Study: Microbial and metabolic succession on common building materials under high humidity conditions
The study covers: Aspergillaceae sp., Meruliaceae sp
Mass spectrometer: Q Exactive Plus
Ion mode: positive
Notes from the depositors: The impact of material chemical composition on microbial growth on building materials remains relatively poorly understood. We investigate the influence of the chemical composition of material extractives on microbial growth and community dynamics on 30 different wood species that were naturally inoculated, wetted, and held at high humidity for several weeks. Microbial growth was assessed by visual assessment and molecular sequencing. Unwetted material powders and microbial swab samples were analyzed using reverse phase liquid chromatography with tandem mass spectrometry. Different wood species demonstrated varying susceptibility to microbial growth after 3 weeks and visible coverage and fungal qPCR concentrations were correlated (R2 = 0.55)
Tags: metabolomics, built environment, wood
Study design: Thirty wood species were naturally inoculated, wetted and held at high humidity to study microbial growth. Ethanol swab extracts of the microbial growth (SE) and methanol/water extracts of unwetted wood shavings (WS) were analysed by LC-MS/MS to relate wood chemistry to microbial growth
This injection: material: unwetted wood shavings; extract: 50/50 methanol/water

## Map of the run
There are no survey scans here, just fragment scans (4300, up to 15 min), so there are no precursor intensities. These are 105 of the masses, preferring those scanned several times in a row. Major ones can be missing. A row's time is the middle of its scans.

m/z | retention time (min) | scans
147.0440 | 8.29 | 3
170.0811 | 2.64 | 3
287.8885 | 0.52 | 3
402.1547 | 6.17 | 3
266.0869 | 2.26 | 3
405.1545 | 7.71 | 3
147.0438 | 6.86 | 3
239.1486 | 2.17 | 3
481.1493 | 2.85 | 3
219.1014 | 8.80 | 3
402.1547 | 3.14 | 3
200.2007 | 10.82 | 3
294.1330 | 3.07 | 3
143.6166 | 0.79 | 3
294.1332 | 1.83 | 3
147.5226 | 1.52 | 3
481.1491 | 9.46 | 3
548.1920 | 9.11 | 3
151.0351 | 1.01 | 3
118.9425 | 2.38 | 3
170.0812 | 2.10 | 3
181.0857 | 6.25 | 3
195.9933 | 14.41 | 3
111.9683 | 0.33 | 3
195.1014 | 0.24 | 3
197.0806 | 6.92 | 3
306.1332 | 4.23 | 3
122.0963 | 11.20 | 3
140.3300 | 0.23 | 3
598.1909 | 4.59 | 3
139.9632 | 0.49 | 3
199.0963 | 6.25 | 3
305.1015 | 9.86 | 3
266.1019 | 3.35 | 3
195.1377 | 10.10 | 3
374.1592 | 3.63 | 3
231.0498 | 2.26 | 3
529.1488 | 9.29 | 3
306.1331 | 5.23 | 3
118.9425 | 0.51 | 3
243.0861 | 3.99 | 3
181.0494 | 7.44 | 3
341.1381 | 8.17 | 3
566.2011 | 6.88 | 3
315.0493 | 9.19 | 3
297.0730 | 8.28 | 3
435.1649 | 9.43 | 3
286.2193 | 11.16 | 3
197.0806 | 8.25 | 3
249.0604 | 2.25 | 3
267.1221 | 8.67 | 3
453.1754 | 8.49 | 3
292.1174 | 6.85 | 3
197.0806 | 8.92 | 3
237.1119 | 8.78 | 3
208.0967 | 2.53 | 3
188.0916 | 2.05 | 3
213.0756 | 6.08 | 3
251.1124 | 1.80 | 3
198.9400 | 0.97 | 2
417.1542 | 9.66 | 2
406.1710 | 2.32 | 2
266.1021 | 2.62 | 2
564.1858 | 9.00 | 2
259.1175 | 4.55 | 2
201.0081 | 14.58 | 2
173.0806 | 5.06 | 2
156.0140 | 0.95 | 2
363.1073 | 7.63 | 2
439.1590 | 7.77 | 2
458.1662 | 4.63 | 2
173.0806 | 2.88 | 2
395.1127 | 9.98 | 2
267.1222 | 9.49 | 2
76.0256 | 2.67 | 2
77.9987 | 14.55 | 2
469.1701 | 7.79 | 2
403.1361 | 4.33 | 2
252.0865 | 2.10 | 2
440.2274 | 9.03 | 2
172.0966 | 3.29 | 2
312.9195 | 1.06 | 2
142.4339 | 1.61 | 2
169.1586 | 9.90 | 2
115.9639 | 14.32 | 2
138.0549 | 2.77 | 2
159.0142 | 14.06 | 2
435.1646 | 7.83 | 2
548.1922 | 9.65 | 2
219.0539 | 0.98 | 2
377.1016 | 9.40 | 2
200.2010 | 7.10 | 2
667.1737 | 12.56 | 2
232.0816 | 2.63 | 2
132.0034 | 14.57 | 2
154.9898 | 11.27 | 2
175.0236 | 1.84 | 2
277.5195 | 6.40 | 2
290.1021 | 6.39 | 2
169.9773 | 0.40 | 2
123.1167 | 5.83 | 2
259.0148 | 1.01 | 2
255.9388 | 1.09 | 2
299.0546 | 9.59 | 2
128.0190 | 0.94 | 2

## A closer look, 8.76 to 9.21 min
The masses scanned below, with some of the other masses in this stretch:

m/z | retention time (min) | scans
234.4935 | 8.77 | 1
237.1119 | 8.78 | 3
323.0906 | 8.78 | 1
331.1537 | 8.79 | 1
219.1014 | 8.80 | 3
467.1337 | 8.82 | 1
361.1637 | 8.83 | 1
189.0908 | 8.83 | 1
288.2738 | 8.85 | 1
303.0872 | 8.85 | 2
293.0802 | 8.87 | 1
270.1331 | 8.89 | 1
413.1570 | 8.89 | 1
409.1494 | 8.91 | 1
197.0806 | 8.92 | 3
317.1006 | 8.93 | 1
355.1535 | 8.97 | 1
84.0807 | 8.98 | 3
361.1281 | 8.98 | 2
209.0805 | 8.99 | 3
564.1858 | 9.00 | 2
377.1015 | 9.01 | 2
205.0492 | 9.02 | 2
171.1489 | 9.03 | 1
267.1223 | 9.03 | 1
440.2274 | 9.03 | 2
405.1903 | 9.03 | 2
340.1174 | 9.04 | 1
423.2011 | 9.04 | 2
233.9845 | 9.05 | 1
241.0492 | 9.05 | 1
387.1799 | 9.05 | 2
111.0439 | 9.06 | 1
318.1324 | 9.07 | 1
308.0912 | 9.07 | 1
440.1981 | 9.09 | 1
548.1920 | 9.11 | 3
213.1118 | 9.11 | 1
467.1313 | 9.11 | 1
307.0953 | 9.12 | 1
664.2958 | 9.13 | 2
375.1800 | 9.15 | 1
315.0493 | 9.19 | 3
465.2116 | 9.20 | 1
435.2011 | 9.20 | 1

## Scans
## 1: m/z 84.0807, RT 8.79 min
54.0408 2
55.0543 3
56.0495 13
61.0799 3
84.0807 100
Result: C5H10N+; most likely C5H9N as [M+H]+. No structure assigned.
Chance of each structure for C5H9N [M+H]+:
- Pentanenitrile, CCCCC#N: 30%
- 2-methyl-1-azabicyclo[1.1.1]pentane, CC1C2CN1C2: 10%
- 2-Methylbutyronitrile, CCC(C)C#N: 6%
- none of these: 54%
Assigned peaks:
- 84.0807 = C5H10N+ (precursor)
- 56.0495 = C3H6N+
- 55.0543 = C4H7+

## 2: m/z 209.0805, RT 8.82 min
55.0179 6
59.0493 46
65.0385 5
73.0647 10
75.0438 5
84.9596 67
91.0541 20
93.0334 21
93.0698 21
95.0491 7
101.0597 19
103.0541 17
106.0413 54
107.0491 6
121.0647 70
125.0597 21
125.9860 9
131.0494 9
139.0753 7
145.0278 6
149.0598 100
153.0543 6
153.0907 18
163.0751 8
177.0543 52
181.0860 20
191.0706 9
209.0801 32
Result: Ion formula C11H13O4+; adduct and structure open.
Chance of each structure for C11H12O4 [M+H]+:
- Sinapaldehyde, COc1cc(C=CC=O)cc(OC)c1O: 19%
- Methyl ferulate, COC(=O)C=Cc1ccc(O)c(OC)c1: 6%
- none of these: 75%
Assigned peaks:
- 209.0801 = C11H13O4+ (precursor)
- 191.0706 = C11H11O3+
- 181.0860 = C10H13O3+
- 177.0543 = C10H9O3+
- 163.0751 = C10H11O2+
- 153.0907 = C9H13O2+
- 153.0543 = C8H9O3+
- 149.0598 = C9H9O2+
- 145.0278 = C9H5O2+
- 139.0753 = C8H11O2+
- 131.0494 = C9H7O+
- 125.0597 = C7H9O2+
- 121.0647 = C8H9O+
- 107.0491 = C7H7O+
- 106.0413 = C7H6O+•
- 103.0541 = C8H7+
- 101.0597 = C5H9O2+
- 95.0491 = C6H7O+
- 93.0698 = C7H9+
- 93.0334 = C6H5O+
- 91.0541 = C7H7+
- 75.0438 = C3H7O2+
- 73.0647 = C4H9O+
- 65.0385 = C5H5+
- 59.0493 = C3H7O+
- 55.0179 = C3H3O+

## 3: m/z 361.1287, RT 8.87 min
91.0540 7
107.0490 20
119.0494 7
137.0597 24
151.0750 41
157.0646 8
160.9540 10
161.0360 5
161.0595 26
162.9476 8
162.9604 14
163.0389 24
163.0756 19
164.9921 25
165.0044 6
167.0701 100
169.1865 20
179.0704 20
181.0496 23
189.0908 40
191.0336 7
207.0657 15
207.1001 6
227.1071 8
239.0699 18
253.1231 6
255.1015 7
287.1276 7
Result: Ion formula C19H21O7+; adduct and structure open.
Assigned peaks:
- 287.1276 = C17H19O4+
- 255.1015 = C16H15O3+
- 239.0699 = C15H11O3+
- 227.1071 = C15H15O2+
- 207.0657 = C11H11O4+
- 191.0336 = C10H7O4+
- 189.0908 = C12H13O2+
- 181.0496 = C9H9O4+
- 179.0704 = C10H11O3+
- 167.0701 = C9H11O3+
- 163.0756 = C10H11O2+
- 163.0389 = C9H7O3+
- 161.0595 = C10H9O2+
- 157.0646 = C11H9O+
- 151.0750 = C9H11O2+
- 137.0597 = C8H9O2+
- 119.0494 = C8H7O+
- 107.0490 = C7H7O+
- 91.0540 = C7H7+

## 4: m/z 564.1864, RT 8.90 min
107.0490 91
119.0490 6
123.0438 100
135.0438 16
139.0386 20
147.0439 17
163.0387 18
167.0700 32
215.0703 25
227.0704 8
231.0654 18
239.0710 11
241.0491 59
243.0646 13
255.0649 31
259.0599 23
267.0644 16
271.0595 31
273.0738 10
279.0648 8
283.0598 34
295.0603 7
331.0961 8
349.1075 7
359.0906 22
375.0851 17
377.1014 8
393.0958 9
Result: C30H30NO10+; most likely C30H26O10 as [M+NH4]+. No structure assigned. Class: Flavonoids.
Assigned peaks:
- 393.0958 = C22H17O7+
- 377.1014 = C22H17O6+
- 375.0851 = C22H15O6+
- 359.0906 = C22H15O5+
- 349.1075 = C21H17O5+
- 331.0961 = C21H15O4+
- 295.0603 = C17H11O5+
- 283.0598 = C16H11O5+
- 279.0648 = C17H11O4+
- 271.0595 = C15H11O5+
- 267.0644 = C16H11O4+
- 259.0599 = C14H11O5+
- 255.0649 = C15H11O4+
- 243.0646 = C14H11O4+
- 241.0491 = C14H9O4+
- 231.0654 = C13H11O4+
- 227.0704 = C14H11O3+
- 215.0703 = C13H11O3+
- 167.0700 = C9H11O3+
- 163.0387 = C9H7O3+
- 147.0439 = C9H7O2+
- 139.0386 = C7H7O3+
- 135.0438 = C8H7O2+
- 123.0438 = C7H7O2+
- 119.0490 = C8H7O+
- 107.0490 = C7H7O+

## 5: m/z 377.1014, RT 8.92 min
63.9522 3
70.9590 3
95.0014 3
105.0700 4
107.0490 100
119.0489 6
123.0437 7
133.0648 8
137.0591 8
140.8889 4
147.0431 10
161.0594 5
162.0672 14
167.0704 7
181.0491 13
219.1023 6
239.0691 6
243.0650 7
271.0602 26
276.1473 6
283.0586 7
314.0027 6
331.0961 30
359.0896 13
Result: Ion formula C22H17O6+; adduct and structure open.
Assigned peaks:
- 359.0896 = C22H15O5+
- 331.0961 = C21H15O4+
- 271.0602 = C15H11O5+
- 243.0650 = C14H11O4+
- 239.0691 = C15H11O3+
- 181.0491 = C9H9O4+
- 162.0672 = C10H10O2+•
- 161.0594 = C10H9O2+
- 147.0431 = C9H7O2+
- 137.0591 = C8H9O2+
- 133.0648 = C9H9O+
- 123.0437 = C7H7O2+
- 119.0489 = C8H7O+
- 107.0490 = C7H7O+
- 105.0700 = C8H9+

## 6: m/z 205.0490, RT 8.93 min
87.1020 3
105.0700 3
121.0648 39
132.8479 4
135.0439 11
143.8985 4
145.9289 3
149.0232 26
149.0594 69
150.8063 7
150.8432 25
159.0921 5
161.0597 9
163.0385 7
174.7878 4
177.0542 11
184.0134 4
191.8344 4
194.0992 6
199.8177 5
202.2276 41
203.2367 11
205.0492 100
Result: Best ion formula, uncertain: C11H9O4+.
Assigned peaks:
- 205.0492 = C11H9O4+ (precursor)
- 177.0542 = C10H9O3+
- 163.0385 = C9H7O3+
- 161.0597 = C10H9O2+
- 149.0594 = C9H9O2+
- 149.0232 = C8H5O3+
- 135.0439 = C8H7O2+
- 121.0648 = C8H9O+
- 105.0700 = C8H9+

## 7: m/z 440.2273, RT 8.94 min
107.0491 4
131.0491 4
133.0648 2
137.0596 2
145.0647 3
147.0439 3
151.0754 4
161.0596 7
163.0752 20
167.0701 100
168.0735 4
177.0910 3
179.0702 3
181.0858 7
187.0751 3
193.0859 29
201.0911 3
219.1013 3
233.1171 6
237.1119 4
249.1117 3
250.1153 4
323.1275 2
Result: Tentatively 5,5'-Dimethoxysecoisolariciresinol, COc1cc(CC(CO)C(CO)Cc2cc(OC)c(O)c(OC)c2)cc(OC)c1O (C22H30O8, [M+NH4]+). Class: Dibenzylbutane lignans.
Chance of each structure for C22H30O8 [M+NH4]+:
- 5,5'-Dimethoxysecoisolariciresinol, COc1cc(CC(CO)C(CO)Cc2cc(OC)c(O)c(OC)c2)cc(OC)c1O: 54%
- none of these: 46%
Assigned peaks:
- 233.1171 = C14H17O3+
- 193.0859 = C11H13O3+
- 181.0858 = C10H13O3+
- 167.0701 = C9H11O3+
- 163.0752 = C10H11O2+
- 161.0596 = C10H9O2+
- 151.0754 = C9H11O2+
- 131.0491 = C9H7O+

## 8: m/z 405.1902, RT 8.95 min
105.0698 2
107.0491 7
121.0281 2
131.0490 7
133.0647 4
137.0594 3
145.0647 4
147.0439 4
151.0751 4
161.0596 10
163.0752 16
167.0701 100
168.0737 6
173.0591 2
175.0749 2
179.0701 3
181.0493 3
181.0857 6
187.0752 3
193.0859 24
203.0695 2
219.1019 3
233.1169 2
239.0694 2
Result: Comes out with scan 7, and the two masses fit one molecule, C22H30O8, as [M+NH4]+ there and [M+H-H2O]+ here. That would make the ion C22H29O7+.
Assigned peaks:
- 193.0859 = C11H13O3+
- 181.0857 = C10H13O3+
- 167.0701 = C9H11O3+
- 163.0752 = C10H11O2+
- 161.0596 = C10H9O2+
- 133.0647 = C9H9O+
- 131.0490 = C9H7O+
- 107.0491 = C7H7O+

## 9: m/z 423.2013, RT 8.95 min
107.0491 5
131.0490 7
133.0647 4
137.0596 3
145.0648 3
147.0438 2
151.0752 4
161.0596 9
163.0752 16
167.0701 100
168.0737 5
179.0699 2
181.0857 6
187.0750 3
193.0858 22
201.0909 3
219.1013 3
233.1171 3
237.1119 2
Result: Elutes with scan 7, and the two masses fit one molecule, C22H30O8, as [M+NH4]+ there and [M+H]+ here. Tentatively 5,5'-Dimethoxysecoisolariciresinol, COc1cc(CC(CO)C(CO)Cc2cc(OC)c(O)c(OC)c2)cc(OC)c1O (C22H30O8, [M+H]+). Class: Dibenzylbutane lignans.
Chance of each structure for C22H30O8 [M+H]+:
- 5,5'-Dimethoxysecoisolariciresinol, COc1cc(CC(CO)C(CO)Cc2cc(OC)c(O)c(OC)c2)cc(OC)c1O: 56%
- COc1cc(CC(O)C(O)CC(O)CCc2cc(OC)c(O)c(OC)c2)ccc1O: 4%
- none of these: 40%
Assigned peaks:
- 193.0858 = C11H13O3+
- 181.0857 = C10H13O3+
- 167.0701 = C9H11O3+
- 163.0752 = C10H11O2+
- 161.0596 = C10H9O2+
- 133.0647 = C9H9O+
- 131.0490 = C9H7O+
- 107.0491 = C7H7O+

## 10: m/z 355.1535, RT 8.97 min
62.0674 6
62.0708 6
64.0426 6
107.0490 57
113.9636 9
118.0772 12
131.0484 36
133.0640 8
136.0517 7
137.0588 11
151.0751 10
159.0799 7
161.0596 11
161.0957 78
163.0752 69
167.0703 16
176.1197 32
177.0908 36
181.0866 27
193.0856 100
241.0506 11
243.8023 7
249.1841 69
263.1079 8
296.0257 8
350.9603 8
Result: Best ion formula, uncertain: C21H23O5+.
Assigned peaks:
- 193.0856 = C11H13O3+
- 181.0866 = C10H13O3+
- 177.0908 = C11H13O2+
- 176.1197 = C12H16O+•
- 167.0703 = C9H11O3+
- 163.0752 = C10H11O2+
- 161.0957 = C11H13O+
- 161.0596 = C10H9O2+
- 159.0799 = C11H11O+
- 151.0751 = C9H11O2+
- 137.0588 = C8H9O2+
- 133.0640 = C9H9O+
- 131.0484 = C9H7O+
- 118.0772 = C9H10+•
- 107.0490 = C7H7O+

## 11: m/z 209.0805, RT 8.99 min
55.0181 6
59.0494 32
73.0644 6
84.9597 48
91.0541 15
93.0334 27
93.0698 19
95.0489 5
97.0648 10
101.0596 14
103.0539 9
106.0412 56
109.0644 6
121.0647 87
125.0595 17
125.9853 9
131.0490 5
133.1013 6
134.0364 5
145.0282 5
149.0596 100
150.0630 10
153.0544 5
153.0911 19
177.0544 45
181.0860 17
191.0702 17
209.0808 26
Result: Ion formula C11H13O4+; adduct and structure open.
Assigned peaks:
- 209.0808 = C11H13O4+ (precursor)
- 191.0702 = C11H11O3+
- 181.0860 = C10H13O3+
- 177.0544 = C10H9O3+
- 153.0911 = C9H13O2+
- 153.0544 = C8H9O3+
- 149.0596 = C9H9O2+
- 145.0282 = C9H5O2+
- 131.0490 = C9H7O+
- 125.0595 = C7H9O2+
- 121.0647 = C8H9O+
- 109.0644 = C7H9O+
- 106.0412 = C7H6O+•
- 103.0539 = C8H7+
- 101.0596 = C5H9O2+
- 97.0648 = C6H9O+
- 95.0489 = C6H7O+
- 93.0698 = C7H9+
- 93.0334 = C6H5O+
- 91.0541 = C7H7+
- 73.0644 = C4H9O+
- 59.0494 = C3H7O+
- 55.0181 = C3H3O+

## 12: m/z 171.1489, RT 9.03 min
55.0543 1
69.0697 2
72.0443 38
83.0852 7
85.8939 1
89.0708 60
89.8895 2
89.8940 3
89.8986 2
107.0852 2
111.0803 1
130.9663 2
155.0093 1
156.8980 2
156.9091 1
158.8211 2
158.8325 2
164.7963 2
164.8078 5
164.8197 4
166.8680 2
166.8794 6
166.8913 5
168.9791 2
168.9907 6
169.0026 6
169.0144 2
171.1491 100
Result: C9H19N2O+; most likely C9H18N2O as [M+H]+. No structure assigned. A better scan would help confirm this.
Chance of each structure for C9H18N2O [M+H]+:
- 3-Cyclohexyl-1,1-dimethylurea, CN(C)C(=O)NC1CCCCC1: 46%
- none of these: 54%
Assigned peaks:
- 171.1491 = C9H19N2O+ (precursor)
- 89.0708 = C3H9N2O+
- 83.0852 = C6H11+
- 72.0443 = C3H6NO+

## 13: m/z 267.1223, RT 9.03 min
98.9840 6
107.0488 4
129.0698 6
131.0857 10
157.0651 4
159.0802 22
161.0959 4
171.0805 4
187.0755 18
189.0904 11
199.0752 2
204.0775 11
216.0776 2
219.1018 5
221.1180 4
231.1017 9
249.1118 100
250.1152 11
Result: C14H19O5+; most likely C14H18O5 as [M+H]+. No structure assigned.
Assigned peaks:
- 249.1118 = C14H17O4+
- 231.1017 = C14H15O3+
- 219.1018 = C13H15O3+
- 204.0775 = C12H12O3+•
- 189.0904 = C12H13O2+
- 187.0755 = C12H11O2+
- 171.0805 = C12H11O+
- 161.0959 = C11H13O+
- 159.0802 = C11H11O+
- 131.0857 = C10H11+
- 129.0698 = C10H9+
- 107.0488 = C7H7O+

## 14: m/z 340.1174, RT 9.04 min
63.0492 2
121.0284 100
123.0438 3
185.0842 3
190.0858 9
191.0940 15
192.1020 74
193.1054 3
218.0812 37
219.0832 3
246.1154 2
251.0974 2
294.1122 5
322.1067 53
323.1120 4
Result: Best ion formula, uncertain: C19H18NO5+.
Assigned peaks:
- 322.1067 = C19H16NO4+
- 294.1122 = C18H16NO3+
- 218.0812 = C12H12NO3+
- 192.1020 = C11H14NO2+
- 191.0940 = C11H13NO2+•
- 190.0858 = C11H12NO2+
- 121.0284 = C7H5O2+

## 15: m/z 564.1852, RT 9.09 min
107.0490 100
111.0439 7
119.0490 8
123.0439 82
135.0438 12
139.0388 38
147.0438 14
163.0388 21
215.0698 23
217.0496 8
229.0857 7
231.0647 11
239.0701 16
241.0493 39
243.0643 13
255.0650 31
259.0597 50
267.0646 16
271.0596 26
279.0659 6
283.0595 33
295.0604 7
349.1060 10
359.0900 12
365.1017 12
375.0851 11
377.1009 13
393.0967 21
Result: C30H30NO10+; most likely C30H26O10 as [M+NH4]+. No structure assigned. Class: Flavonoids.
Assigned peaks:
- 393.0967 = C22H17O7+
- 377.1009 = C22H17O6+
- 375.0851 = C22H15O6+
- 365.1017 = C21H17O6+
- 359.0900 = C22H15O5+
- 349.1060 = C21H17O5+
- 295.0604 = C17H11O5+
- 283.0595 = C16H11O5+
- 271.0596 = C15H11O5+
- 267.0646 = C16H11O4+
- 259.0597 = C14H11O5+
- 255.0650 = C15H11O4+
- 243.0643 = C14H11O4+
- 241.0493 = C14H9O4+
- 239.0701 = C15H11O3+
- 231.0647 = C13H11O4+
- 229.0857 = C14H13O3+
- 217.0496 = C12H9O4+
- 215.0698 = C13H11O3+
- 163.0388 = C9H7O3+
- 147.0438 = C9H7O2+
- 139.0388 = C7H7O3+
- 135.0438 = C8H7O2+
- 123.0439 = C7H7O2+
- 119.0490 = C8H7O+
- 111.0439 = C6H7O2+
- 107.0490 = C7H7O+

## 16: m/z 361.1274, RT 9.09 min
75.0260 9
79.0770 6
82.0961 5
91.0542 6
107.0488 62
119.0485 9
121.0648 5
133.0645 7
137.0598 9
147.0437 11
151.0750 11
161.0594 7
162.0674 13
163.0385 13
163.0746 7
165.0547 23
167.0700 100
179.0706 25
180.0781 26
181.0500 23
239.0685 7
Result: Ion formula C19H21O7+; adduct and structure open.
Assigned peaks:
- 181.0500 = C9H9O4+
- 180.0781 = C10H12O3+•
- 179.0706 = C10H11O3+
- 167.0700 = C9H11O3+
- 165.0547 = C9H9O3+
- 163.0746 = C10H11O2+
- 163.0385 = C9H7O3+
- 162.0674 = C10H10O2+•
- 161.0594 = C10H9O2+
- 151.0750 = C9H11O2+
- 147.0437 = C9H7O2+
- 137.0598 = C8H9O2+
- 133.0645 = C9H9O+
- 121.0648 = C8H9O+
- 119.0485 = C8H7O+
- 107.0488 = C7H7O+
- 91.0542 = C7H7+

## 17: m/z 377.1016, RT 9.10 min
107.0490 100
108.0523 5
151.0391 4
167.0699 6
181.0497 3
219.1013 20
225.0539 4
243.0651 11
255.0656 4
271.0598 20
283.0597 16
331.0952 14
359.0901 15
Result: Ion formula C22H17O6+; adduct and structure open.
Assigned peaks:
- 359.0901 = C22H15O5+
- 331.0952 = C21H15O4+
- 283.0597 = C16H11O5+
- 271.0598 = C15H11O5+
- 243.0651 = C14H11O4+
- 107.0490 = C7H7O+

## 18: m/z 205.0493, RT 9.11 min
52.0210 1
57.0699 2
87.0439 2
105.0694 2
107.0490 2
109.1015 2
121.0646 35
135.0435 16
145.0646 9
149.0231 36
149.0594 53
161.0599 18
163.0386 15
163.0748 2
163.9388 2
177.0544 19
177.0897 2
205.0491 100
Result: Ion formula C11H9O4+; adduct and structure open.
Assigned peaks:
- 205.0491 = C11H9O4+ (precursor)
- 177.0544 = C10H9O3+
- 163.0386 = C9H7O3+
- 161.0599 = C10H9O2+
- 149.0594 = C9H9O2+
- 149.0231 = C8H5O3+
- 135.0435 = C8H7O2+
- 121.0646 = C8H9O+

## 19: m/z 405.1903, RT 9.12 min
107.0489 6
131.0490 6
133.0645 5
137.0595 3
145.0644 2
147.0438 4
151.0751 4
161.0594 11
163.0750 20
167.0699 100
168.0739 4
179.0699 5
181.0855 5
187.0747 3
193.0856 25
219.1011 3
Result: Appears at about the same time as scan 7, and the two masses fit one molecule, C22H30O8, as [M+NH4]+ there and [M+H-H2O]+ here. So this ion is probably C22H29O7+.
Assigned peaks:
- 193.0856 = C11H13O3+
- 181.0855 = C10H13O3+
- 179.0699 = C10H11O3+
- 167.0699 = C9H11O3+
- 163.0750 = C10H11O2+
- 161.0594 = C10H9O2+
- 133.0645 = C9H9O+
- 131.0490 = C9H7O+
- 107.0489 = C7H7O+

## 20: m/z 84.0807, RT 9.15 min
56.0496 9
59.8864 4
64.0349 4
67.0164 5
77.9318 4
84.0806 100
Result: C5H10N+; most likely C5H9N as [M+H]+. No structure assigned.

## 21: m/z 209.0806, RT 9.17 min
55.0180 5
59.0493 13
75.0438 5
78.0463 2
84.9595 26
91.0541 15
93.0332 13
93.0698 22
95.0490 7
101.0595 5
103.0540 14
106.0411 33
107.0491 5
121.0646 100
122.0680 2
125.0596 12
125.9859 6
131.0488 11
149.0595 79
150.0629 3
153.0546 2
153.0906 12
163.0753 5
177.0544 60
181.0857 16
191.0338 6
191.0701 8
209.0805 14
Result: Ion formula C11H13O4+; adduct and structure open.
Assigned peaks:
- 209.0805 = C11H13O4+ (precursor)
- 191.0701 = C11H11O3+
- 181.0857 = C10H13O3+
- 177.0544 = C10H9O3+
- 163.0753 = C10H11O2+
- 153.0906 = C9H13O2+
- 149.0595 = C9H9O2+
- 131.0488 = C9H7O+
- 125.0596 = C7H9O2+
- 121.0646 = C8H9O+
- 107.0491 = C7H7O+
- 106.0411 = C7H6O+•
- 103.0540 = C8H7+
- 101.0595 = C5H9O2+
- 95.0490 = C6H7O+
- 93.0698 = C7H9+
- 93.0332 = C6H5O+
- 91.0541 = C7H7+
- 75.0438 = C3H7O2+
- 59.0493 = C3H7O+
- 55.0180 = C3H3O+

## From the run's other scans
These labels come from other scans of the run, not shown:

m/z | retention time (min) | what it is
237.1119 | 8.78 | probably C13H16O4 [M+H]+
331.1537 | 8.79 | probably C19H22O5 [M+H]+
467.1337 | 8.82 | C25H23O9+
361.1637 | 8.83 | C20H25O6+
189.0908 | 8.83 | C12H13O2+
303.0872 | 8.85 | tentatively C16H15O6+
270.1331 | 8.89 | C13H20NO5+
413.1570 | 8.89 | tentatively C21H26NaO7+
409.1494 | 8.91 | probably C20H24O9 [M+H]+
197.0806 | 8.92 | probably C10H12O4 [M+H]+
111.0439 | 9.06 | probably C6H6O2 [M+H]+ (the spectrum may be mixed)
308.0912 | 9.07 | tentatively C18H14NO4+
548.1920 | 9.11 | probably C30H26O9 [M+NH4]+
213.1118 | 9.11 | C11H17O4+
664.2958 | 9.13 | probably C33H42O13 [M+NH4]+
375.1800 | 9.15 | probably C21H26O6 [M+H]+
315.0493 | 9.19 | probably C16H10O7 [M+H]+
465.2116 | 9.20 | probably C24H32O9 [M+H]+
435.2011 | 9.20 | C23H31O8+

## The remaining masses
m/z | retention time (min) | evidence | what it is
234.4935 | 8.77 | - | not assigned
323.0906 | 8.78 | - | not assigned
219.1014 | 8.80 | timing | probably [M+H-H2O]+ of the molecule that gives 237.1119 (C13H16O4)
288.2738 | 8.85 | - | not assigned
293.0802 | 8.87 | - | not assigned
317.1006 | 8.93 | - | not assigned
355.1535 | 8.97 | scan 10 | tentatively C21H23O5+
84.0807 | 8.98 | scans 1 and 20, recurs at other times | probably C5H9N [M+H]+ (perhaps background, or a peak's tail)
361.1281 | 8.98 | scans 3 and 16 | C19H21O7+
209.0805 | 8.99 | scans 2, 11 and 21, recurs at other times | C11H13O4+ (perhaps background, or a peak's tail)
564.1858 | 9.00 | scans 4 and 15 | probably C30H26O10 [M+NH4]+
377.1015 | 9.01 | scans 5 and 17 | C22H17O6+
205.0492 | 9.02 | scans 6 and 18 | tentatively C11H9O4+
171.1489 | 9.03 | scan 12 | probably C9H18N2O [M+H]+
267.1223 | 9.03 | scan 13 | probably C14H18O5 [M+H]+
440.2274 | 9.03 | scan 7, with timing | probably [M+NH4]+ of the molecule that gives 423.2011 (tentatively 5,5'-Dimethoxysecoisolariciresinol)
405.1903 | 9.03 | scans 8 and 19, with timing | probably [M+H-H2O]+ of the molecule that gives 423.2011 (tentatively 5,5'-Dimethoxysecoisolariciresinol)
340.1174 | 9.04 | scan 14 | tentatively C19H18NO5+
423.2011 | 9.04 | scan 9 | tentatively 5,5'-Dimethoxysecoisolariciresinol, C22H30O8 [M+H]+
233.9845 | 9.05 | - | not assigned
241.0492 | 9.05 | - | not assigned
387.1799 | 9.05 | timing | probably [M+H-2H2O]+ of the molecule that gives 423.2011 (tentatively 5,5'-Dimethoxysecoisolariciresinol)
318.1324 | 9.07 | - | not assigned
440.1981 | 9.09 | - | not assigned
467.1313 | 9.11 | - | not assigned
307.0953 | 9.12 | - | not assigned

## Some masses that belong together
- At 8.78 min, 2 masses probably come from one molecule, C13H16O4: 237.1119 [M+H]+ and 219.1014 [M+H-H2O]+.
- At 9.04 min, 4 masses probably come from one molecule, tentatively 5,5'-Dimethoxysecoisolariciresinol (C22H30O8): 423.2011 [M+H]+, 440.2274 [M+NH4]+, 405.1903 [M+H-H2O]+ and 387.1799 [M+H-2H2O]+.